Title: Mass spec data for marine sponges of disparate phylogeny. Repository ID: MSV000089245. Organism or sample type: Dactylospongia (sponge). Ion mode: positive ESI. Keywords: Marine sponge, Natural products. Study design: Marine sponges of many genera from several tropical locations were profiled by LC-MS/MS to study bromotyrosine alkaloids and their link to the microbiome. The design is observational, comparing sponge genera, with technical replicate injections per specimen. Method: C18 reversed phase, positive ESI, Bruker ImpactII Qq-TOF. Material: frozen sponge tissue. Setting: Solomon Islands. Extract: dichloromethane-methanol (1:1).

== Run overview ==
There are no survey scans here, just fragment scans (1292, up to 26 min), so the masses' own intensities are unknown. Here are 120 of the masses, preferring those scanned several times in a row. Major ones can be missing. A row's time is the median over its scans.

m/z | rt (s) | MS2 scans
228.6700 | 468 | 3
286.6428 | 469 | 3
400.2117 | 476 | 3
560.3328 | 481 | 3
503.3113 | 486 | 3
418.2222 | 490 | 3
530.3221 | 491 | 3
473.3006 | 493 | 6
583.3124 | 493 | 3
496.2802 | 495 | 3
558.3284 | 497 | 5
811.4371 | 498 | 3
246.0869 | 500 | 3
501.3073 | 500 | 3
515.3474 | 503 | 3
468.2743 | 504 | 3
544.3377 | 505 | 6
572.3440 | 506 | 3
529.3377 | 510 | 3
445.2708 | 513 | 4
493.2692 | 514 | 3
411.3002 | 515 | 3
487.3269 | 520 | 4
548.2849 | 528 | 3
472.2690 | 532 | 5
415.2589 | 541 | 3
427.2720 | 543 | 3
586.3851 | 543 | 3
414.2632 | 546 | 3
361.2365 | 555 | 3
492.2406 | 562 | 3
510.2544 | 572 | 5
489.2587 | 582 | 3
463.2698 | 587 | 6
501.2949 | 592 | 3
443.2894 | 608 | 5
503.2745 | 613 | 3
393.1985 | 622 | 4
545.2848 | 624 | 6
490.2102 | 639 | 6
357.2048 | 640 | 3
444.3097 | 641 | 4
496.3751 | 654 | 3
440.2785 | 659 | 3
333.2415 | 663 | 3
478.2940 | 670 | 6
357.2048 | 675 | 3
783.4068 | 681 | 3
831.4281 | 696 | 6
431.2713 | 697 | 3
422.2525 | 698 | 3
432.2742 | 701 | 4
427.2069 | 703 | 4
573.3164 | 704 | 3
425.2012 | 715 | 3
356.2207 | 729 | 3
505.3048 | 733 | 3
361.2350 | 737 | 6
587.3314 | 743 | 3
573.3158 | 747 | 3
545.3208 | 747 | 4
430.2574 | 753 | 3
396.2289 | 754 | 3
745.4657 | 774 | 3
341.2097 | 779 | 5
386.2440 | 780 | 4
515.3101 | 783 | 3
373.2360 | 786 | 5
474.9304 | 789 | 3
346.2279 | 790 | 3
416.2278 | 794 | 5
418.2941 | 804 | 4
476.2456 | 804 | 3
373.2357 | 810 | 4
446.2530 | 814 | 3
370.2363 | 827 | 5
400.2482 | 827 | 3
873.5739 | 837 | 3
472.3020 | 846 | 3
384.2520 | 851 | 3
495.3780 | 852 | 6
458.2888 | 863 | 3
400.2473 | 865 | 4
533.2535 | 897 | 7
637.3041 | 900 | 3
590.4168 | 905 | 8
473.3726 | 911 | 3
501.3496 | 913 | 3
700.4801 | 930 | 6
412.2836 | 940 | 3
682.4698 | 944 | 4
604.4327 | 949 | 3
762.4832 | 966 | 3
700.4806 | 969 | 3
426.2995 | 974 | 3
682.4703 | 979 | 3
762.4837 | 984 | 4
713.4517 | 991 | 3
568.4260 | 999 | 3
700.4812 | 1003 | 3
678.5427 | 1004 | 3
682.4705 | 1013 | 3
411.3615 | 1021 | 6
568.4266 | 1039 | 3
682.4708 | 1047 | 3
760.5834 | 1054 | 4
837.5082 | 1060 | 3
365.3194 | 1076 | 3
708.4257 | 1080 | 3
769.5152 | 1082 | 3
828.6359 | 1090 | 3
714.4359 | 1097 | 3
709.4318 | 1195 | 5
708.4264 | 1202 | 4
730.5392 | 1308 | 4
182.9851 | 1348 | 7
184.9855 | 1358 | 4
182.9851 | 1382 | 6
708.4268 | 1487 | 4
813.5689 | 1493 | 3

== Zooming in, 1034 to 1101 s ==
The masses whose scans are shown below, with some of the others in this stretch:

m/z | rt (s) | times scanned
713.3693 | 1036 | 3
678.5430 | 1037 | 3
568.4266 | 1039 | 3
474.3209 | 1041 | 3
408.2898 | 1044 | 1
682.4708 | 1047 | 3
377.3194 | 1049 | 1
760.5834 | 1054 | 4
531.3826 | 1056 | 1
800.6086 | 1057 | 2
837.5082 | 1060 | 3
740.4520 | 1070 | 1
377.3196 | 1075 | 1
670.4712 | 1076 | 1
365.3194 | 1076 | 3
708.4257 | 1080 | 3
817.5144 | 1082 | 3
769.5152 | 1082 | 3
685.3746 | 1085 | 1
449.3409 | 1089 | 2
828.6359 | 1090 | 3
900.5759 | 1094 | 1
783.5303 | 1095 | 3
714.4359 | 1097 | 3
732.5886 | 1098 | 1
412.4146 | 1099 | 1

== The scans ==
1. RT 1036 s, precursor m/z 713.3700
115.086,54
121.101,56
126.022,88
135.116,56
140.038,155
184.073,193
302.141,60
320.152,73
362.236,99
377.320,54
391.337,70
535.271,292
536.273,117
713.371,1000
By mass alone: 115.086 C5H11N2O+.

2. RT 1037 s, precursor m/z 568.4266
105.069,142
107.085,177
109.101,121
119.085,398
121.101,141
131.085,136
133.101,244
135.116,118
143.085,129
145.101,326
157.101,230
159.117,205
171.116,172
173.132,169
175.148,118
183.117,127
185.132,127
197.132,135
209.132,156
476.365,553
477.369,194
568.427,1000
By mass alone: 173.132 C13H17+, 159.117 C12H15+, 157.101 C12H13+, 145.101 C11H13+, 143.085 C11H11+, 133.101 C10H13+, 131.085 C10H11+, 119.085 C9H11+, 109.101 C8H13+, 107.085 C8H11+, 105.069 C8H9+. Formula candidates: C36H59NO2P+ 0.09.

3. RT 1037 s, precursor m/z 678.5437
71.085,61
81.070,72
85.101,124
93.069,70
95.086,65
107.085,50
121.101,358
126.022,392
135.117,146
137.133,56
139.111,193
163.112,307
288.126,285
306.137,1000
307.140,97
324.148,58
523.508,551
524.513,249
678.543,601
By mass alone: 137.133 C10H17+, 95.086 C7H11+, 85.101 C6H13+, 81.070 C6H9+, 71.085 C5H11+. Formula candidates: C37H77NO7P+ 0.37.

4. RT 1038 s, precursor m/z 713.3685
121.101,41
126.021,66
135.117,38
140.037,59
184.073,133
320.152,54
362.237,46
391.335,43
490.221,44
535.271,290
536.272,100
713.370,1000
No confident match or formula.

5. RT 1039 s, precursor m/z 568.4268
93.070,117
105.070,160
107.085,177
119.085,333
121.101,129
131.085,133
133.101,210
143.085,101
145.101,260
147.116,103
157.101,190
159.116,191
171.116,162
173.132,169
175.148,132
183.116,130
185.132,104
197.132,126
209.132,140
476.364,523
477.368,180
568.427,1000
By mass alone: 173.132 C13H17+, 143.085 C11H11+, 131.085 C10H11+, 119.085 C9H11+, 107.085 C8H11+, 105.070 C8H9+, 93.070 C7H9+.

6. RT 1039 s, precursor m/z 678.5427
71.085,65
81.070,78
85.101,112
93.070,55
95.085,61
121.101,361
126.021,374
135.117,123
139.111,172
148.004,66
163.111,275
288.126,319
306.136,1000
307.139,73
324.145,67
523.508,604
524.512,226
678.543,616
By mass alone: 95.085 C7H11+, 93.070 C7H9+, 85.101 C6H13+, 81.070 C6H9+, 71.085 C5H11+. Formula candidates: C37H77NO7P+ 0.38.

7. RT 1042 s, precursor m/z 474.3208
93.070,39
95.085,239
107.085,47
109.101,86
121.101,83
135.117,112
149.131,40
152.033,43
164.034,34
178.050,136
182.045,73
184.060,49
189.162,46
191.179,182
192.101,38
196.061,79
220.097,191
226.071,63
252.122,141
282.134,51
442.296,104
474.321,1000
Ion C28H44NO5+, likely [M+H]+ of C28H43NO5; structure open. (p = 0.94). Likely class: Prenol lipids.
Peak formulas, by exact mass:
  93.070 C7H9+
  95.085 C7H11+
  107.085 C8H11+
  109.101 C8H13+
  149.131 C11H17+
  152.033 C7H6NO3+
  164.034 C8H6NO3+
  178.050 C9H8NO3+
  182.045 C8H8NO4+
  184.060 C8H10NO4+
  189.162 C14H21+
  192.101 C11H14NO2+
  196.061 C9H10NO4+
  220.097 C12H14NO3+
  226.071 C10H12NO5+
  252.122 C13H18NO4+
  282.134 C14H20NO5+
  442.296 C27H40NO4+ (CH4O lost)
  474.321 C28H44NO5+ (precursor)

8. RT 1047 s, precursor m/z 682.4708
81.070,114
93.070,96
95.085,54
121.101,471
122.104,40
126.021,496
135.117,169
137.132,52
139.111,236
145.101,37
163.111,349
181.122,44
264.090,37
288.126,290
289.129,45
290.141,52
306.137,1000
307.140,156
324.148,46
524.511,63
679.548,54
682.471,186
Best ion formula, uncertain: C38H68NO7S+. (p = 0.68).
Peak formulas, by exact mass:
  81.070 C6H9+
  93.070 C7H9+
  95.085 C7H11+
  126.021 C2H8NO3S+
  137.132 C10H17+
  139.111 C9H15O+
  163.111 C11H15O+
  181.122 C11H17O2+
  288.126 C13H22NO4S+
  290.141 C13H24NO4S+
  306.137 C13H24NO5S+
  324.148 C13H26NO6S+
  682.471 C38H68NO7S+ (precursor)

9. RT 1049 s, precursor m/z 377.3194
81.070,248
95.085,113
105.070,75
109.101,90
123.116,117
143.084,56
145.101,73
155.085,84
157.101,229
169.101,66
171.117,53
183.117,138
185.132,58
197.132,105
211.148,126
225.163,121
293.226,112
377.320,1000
Composition C28H41+; not identified further. (p = 0.98).
Peak formulas, by exact mass:
  81.070 C6H9+
  95.085 C7H11+
  105.070 C8H9+
  109.101 C8H13+
  123.116 C9H15+
  143.084 C11H11+
  145.101 C11H13+
  155.085 C12H11+
  157.101 C12H13+
  169.101 C13H13+
  171.117 C13H15+
  183.117 C14H15+
  185.132 C14H17+
  197.132 C15H17+
  211.148 C16H19+
  225.163 C17H21+
  293.226 C22H29+ (C6H12 lost)
  377.320 C28H41+ (precursor)

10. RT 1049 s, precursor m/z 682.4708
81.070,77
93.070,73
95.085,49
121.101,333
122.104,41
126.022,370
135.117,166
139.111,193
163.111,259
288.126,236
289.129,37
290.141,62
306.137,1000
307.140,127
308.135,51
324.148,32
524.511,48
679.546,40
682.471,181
Best ion formula, uncertain: C38H68NO7S+. (p = 0.68).
Peak formulas, by exact mass:
  81.070 C6H9+
  93.070 C7H9+
  95.085 C7H11+
  126.022 C2H8NO3S+
  139.111 C9H15O+
  163.111 C11H15O+
  288.126 C13H22NO4S+
  290.141 C13H24NO4S+
  306.137 C13H24NO5S+
  682.471 C38H68NO7S+ (precursor)

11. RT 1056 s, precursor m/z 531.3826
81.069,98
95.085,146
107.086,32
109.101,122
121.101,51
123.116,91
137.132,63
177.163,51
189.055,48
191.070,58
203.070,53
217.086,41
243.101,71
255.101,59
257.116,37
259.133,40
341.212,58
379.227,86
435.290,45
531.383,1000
Formula candidates: C36H51O3+ 0.65; C28H55N2O5S+ 0.31. Under C36H51O3+: peaks explained: 435.290 C29H39O3+, 379.227 C25H31O3+, 341.212 C22H29O3+, 259.133 C16H19O3+, 257.116 C16H17O3+, 255.101 C16H15O3+, 243.101 C15H15O3+, 217.086 C13H13O3+, 203.070 C12H11O3+, 191.070 C11H11O3+, 189.055 C11H9O3+, 177.163 C13H21+, 137.132 C10H17+, 123.116 C9H15+, 109.101 C8H13+, 107.086 C8H11+, 95.085 C7H11+, 81.069 C6H9+.

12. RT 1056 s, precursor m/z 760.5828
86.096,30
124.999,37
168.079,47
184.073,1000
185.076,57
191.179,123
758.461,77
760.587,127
Lipid: PC 34:1 (C42H82NO8P, [M+H]+).
Peak formulas, by exact mass:
  168.079 C5H15NO3P+
  184.073 C5H15NO4P+
  760.587 C42H83NO8P+ (precursor)

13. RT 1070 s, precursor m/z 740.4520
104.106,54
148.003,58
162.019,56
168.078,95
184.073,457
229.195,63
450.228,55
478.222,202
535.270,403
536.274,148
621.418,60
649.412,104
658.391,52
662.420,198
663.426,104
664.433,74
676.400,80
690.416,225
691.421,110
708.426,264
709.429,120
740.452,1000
Mass differences fit CH4O to 708.426. By mass alone: 104.106 C5H14NO+. Formula candidates: C39H67NO10P+ 0.10; C46H62NO7+ 0.08.

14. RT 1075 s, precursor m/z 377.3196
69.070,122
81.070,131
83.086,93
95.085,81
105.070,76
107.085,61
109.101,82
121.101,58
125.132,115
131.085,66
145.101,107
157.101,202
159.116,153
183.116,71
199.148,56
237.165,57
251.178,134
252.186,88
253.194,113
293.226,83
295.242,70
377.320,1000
Composition C28H41+; not identified further. (p = 0.94).
Structure candidates, most likely first:
  CC(C)C(C)C=CC(C)C1CCC2C3=CC=C4C=CCCC4(C)C3=CCC21C as [M+H]+ 0.10
  1alpha-hydroxyvitamin D2, C=C1C(=CC=C2CCCC3(C)C2CCC3C(C)C=CC(C)C(C)C)CC(O)CC1O as [M+H-2H2O]+ 0.03
  none of these 0.87
Peak formulas, by exact mass:
  69.070 C5H9+
  81.070 C6H9+
  83.086 C6H11+
  95.085 C7H11+
  105.070 C8H9+
  107.085 C8H11+
  109.101 C8H13+
  125.132 C9H17+
  131.085 C10H11+
  145.101 C11H13+
  157.101 C12H13+
  159.116 C12H15+
  183.116 C14H15+
  199.148 C15H19+
  237.165 C18H21+
  251.178 C19H23+
  253.194 C19H25+
  293.226 C22H29+ (C6H12 lost)
  295.242 C22H31+ (C6H10 lost)
  377.320 C28H41+ (precursor)

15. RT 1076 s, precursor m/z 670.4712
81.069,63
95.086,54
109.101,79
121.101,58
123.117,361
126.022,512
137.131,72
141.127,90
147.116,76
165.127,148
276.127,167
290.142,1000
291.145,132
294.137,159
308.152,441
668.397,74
By mass alone: 147.116 C11H15+, 123.117 C9H15+, 109.101 C8H13+, 95.086 C7H11+. Formula candidates: C37H68NO7S+ 0.38.

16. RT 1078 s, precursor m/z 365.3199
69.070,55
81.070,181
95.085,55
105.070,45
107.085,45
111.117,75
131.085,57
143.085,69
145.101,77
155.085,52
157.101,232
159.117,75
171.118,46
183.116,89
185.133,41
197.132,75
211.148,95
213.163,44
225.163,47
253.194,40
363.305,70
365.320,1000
Ion C27H41+, likely [M+H-2H2O]+ of C27H44O2; structure open. (p = 0.81).
Peak formulas, by exact mass:
  69.070 C5H9+
  81.070 C6H9+
  95.085 C7H11+
  105.070 C8H9+
  107.085 C8H11+
  111.117 C8H15+
  131.085 C10H11+
  143.085 C11H11+
  145.101 C11H13+
  155.085 C12H11+
  157.101 C12H13+
  159.117 C12H15+
  171.118 C13H15+
  183.116 C14H15+
  185.133 C14H17+
  197.132 C15H17+
  211.148 C16H19+
  213.163 C16H21+
  225.163 C17H21+
  253.194 C19H25+
  365.320 C27H41+ (precursor)

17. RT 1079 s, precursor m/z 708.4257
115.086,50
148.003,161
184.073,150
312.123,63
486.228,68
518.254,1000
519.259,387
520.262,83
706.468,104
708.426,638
Formula candidates: C45H58NO6+ 0.16.

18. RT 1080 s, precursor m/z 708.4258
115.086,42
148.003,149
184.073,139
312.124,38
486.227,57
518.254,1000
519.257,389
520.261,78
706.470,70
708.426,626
Formula candidates: C45H58NO6+ 0.18.

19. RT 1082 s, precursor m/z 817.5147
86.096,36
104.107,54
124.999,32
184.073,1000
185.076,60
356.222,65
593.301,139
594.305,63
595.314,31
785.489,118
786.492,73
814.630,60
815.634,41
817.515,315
Mass differences fit CH4O to 785.489. By mass alone: 104.107 C5H14NO+.

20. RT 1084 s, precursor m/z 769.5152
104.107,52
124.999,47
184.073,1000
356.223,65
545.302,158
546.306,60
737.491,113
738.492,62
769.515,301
Mass differences fit CH4O to 737.491. By mass alone: 104.107 C5H14NO+.

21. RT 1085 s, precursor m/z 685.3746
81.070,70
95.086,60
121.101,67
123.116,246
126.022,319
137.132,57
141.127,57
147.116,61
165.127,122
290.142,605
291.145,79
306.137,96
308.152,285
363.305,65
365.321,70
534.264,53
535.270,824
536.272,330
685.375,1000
By mass alone: 137.132 C10H17+, 95.086 C7H11+, 81.070 C6H9+.

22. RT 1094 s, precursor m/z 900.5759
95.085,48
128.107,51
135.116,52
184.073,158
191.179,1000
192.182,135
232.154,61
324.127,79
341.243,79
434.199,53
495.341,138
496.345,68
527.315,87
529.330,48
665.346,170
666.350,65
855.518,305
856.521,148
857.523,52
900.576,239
Mass differences fit C2H7N to 855.518.

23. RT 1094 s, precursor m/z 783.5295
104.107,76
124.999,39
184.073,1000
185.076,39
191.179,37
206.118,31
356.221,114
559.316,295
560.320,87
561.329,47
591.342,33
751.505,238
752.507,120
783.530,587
Tentatively the lipid PC 34:6;O (C42H72NO9P, [M+NH4]+). This scan alone may not settle the call. (p = 0.69).
Peak formulas, by exact mass:
  104.107 C5H14NO+
  184.073 C5H15NO4P+
  559.316 C27H48N2O8P+
  561.329 C27H50N2O8P+
  751.505 C41H72N2O8P+ (CH4O lost)
  783.530 C42H76N2O9P+ (precursor)

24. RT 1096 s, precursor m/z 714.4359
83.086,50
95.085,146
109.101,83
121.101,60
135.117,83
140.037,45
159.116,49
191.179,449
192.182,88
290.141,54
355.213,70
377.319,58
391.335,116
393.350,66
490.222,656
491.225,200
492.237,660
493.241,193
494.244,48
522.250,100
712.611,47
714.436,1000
By mass alone: 109.101 C8H13+, 95.085 C7H11+, 83.086 C6H11+.

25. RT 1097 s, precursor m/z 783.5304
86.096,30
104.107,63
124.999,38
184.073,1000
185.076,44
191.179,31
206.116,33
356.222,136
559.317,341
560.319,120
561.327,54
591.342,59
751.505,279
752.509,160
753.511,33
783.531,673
Tentatively the lipid PC 34:6;O (C42H72NO9P, [M+NH4]+). This scan alone may not settle the call. (p = 0.65).
Peak formulas, by exact mass:
  104.107 C5H14NO+
  184.073 C5H15NO4P+
  559.317 C27H48N2O8P+
  561.327 C27H50N2O8P+
  591.342 C28H52N2O9P+
  751.505 C41H72N2O8P+ (CH4O lost)
  783.531 C42H76N2O9P+ (precursor)

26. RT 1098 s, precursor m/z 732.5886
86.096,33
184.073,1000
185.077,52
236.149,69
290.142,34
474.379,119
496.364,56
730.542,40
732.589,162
Level 3: PC O-33:1 | C41H82NO7P | [M+H]+.
Peak formulas, by exact mass:
  184.073 C5H15NO4P+
  732.589 C41H83NO7P+ (precursor)

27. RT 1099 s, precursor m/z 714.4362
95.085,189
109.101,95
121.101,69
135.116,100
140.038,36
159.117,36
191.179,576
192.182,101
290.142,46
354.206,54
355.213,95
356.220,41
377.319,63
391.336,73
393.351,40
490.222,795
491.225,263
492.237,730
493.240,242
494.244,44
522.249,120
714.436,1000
By mass alone: 109.101 C8H13+, 95.085 C7H11+.

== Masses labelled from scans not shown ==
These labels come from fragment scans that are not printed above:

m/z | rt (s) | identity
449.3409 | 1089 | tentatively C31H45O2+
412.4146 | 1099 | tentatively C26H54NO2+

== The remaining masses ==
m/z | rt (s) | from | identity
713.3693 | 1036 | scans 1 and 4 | no label
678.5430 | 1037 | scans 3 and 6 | no label
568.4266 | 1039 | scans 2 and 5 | no label
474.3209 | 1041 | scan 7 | probably C28H43NO5 [M+H]+
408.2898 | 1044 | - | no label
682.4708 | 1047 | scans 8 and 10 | tentatively C38H68NO7S+
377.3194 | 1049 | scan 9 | C28H41+
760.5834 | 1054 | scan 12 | PC 34:1, C42H82NO8P [M+H]+
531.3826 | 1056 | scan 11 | no label
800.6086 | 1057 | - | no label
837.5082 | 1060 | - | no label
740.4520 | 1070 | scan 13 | no label
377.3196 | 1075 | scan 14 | C28H41+
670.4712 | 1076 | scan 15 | no label
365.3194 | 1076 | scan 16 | probably C27H44O2 [M+H-2H2O]+
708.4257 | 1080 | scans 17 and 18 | no label
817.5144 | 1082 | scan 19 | no label
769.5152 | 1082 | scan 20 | no label
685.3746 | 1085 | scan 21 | no label
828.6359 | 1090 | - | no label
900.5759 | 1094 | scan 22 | no label
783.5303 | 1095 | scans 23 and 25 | tentatively PC 34:6;O, C42H72NO9P [M+NH4]+
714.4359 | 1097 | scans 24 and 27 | no label
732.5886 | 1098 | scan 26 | PC O-33:1, C41H82NO7P [M+H]+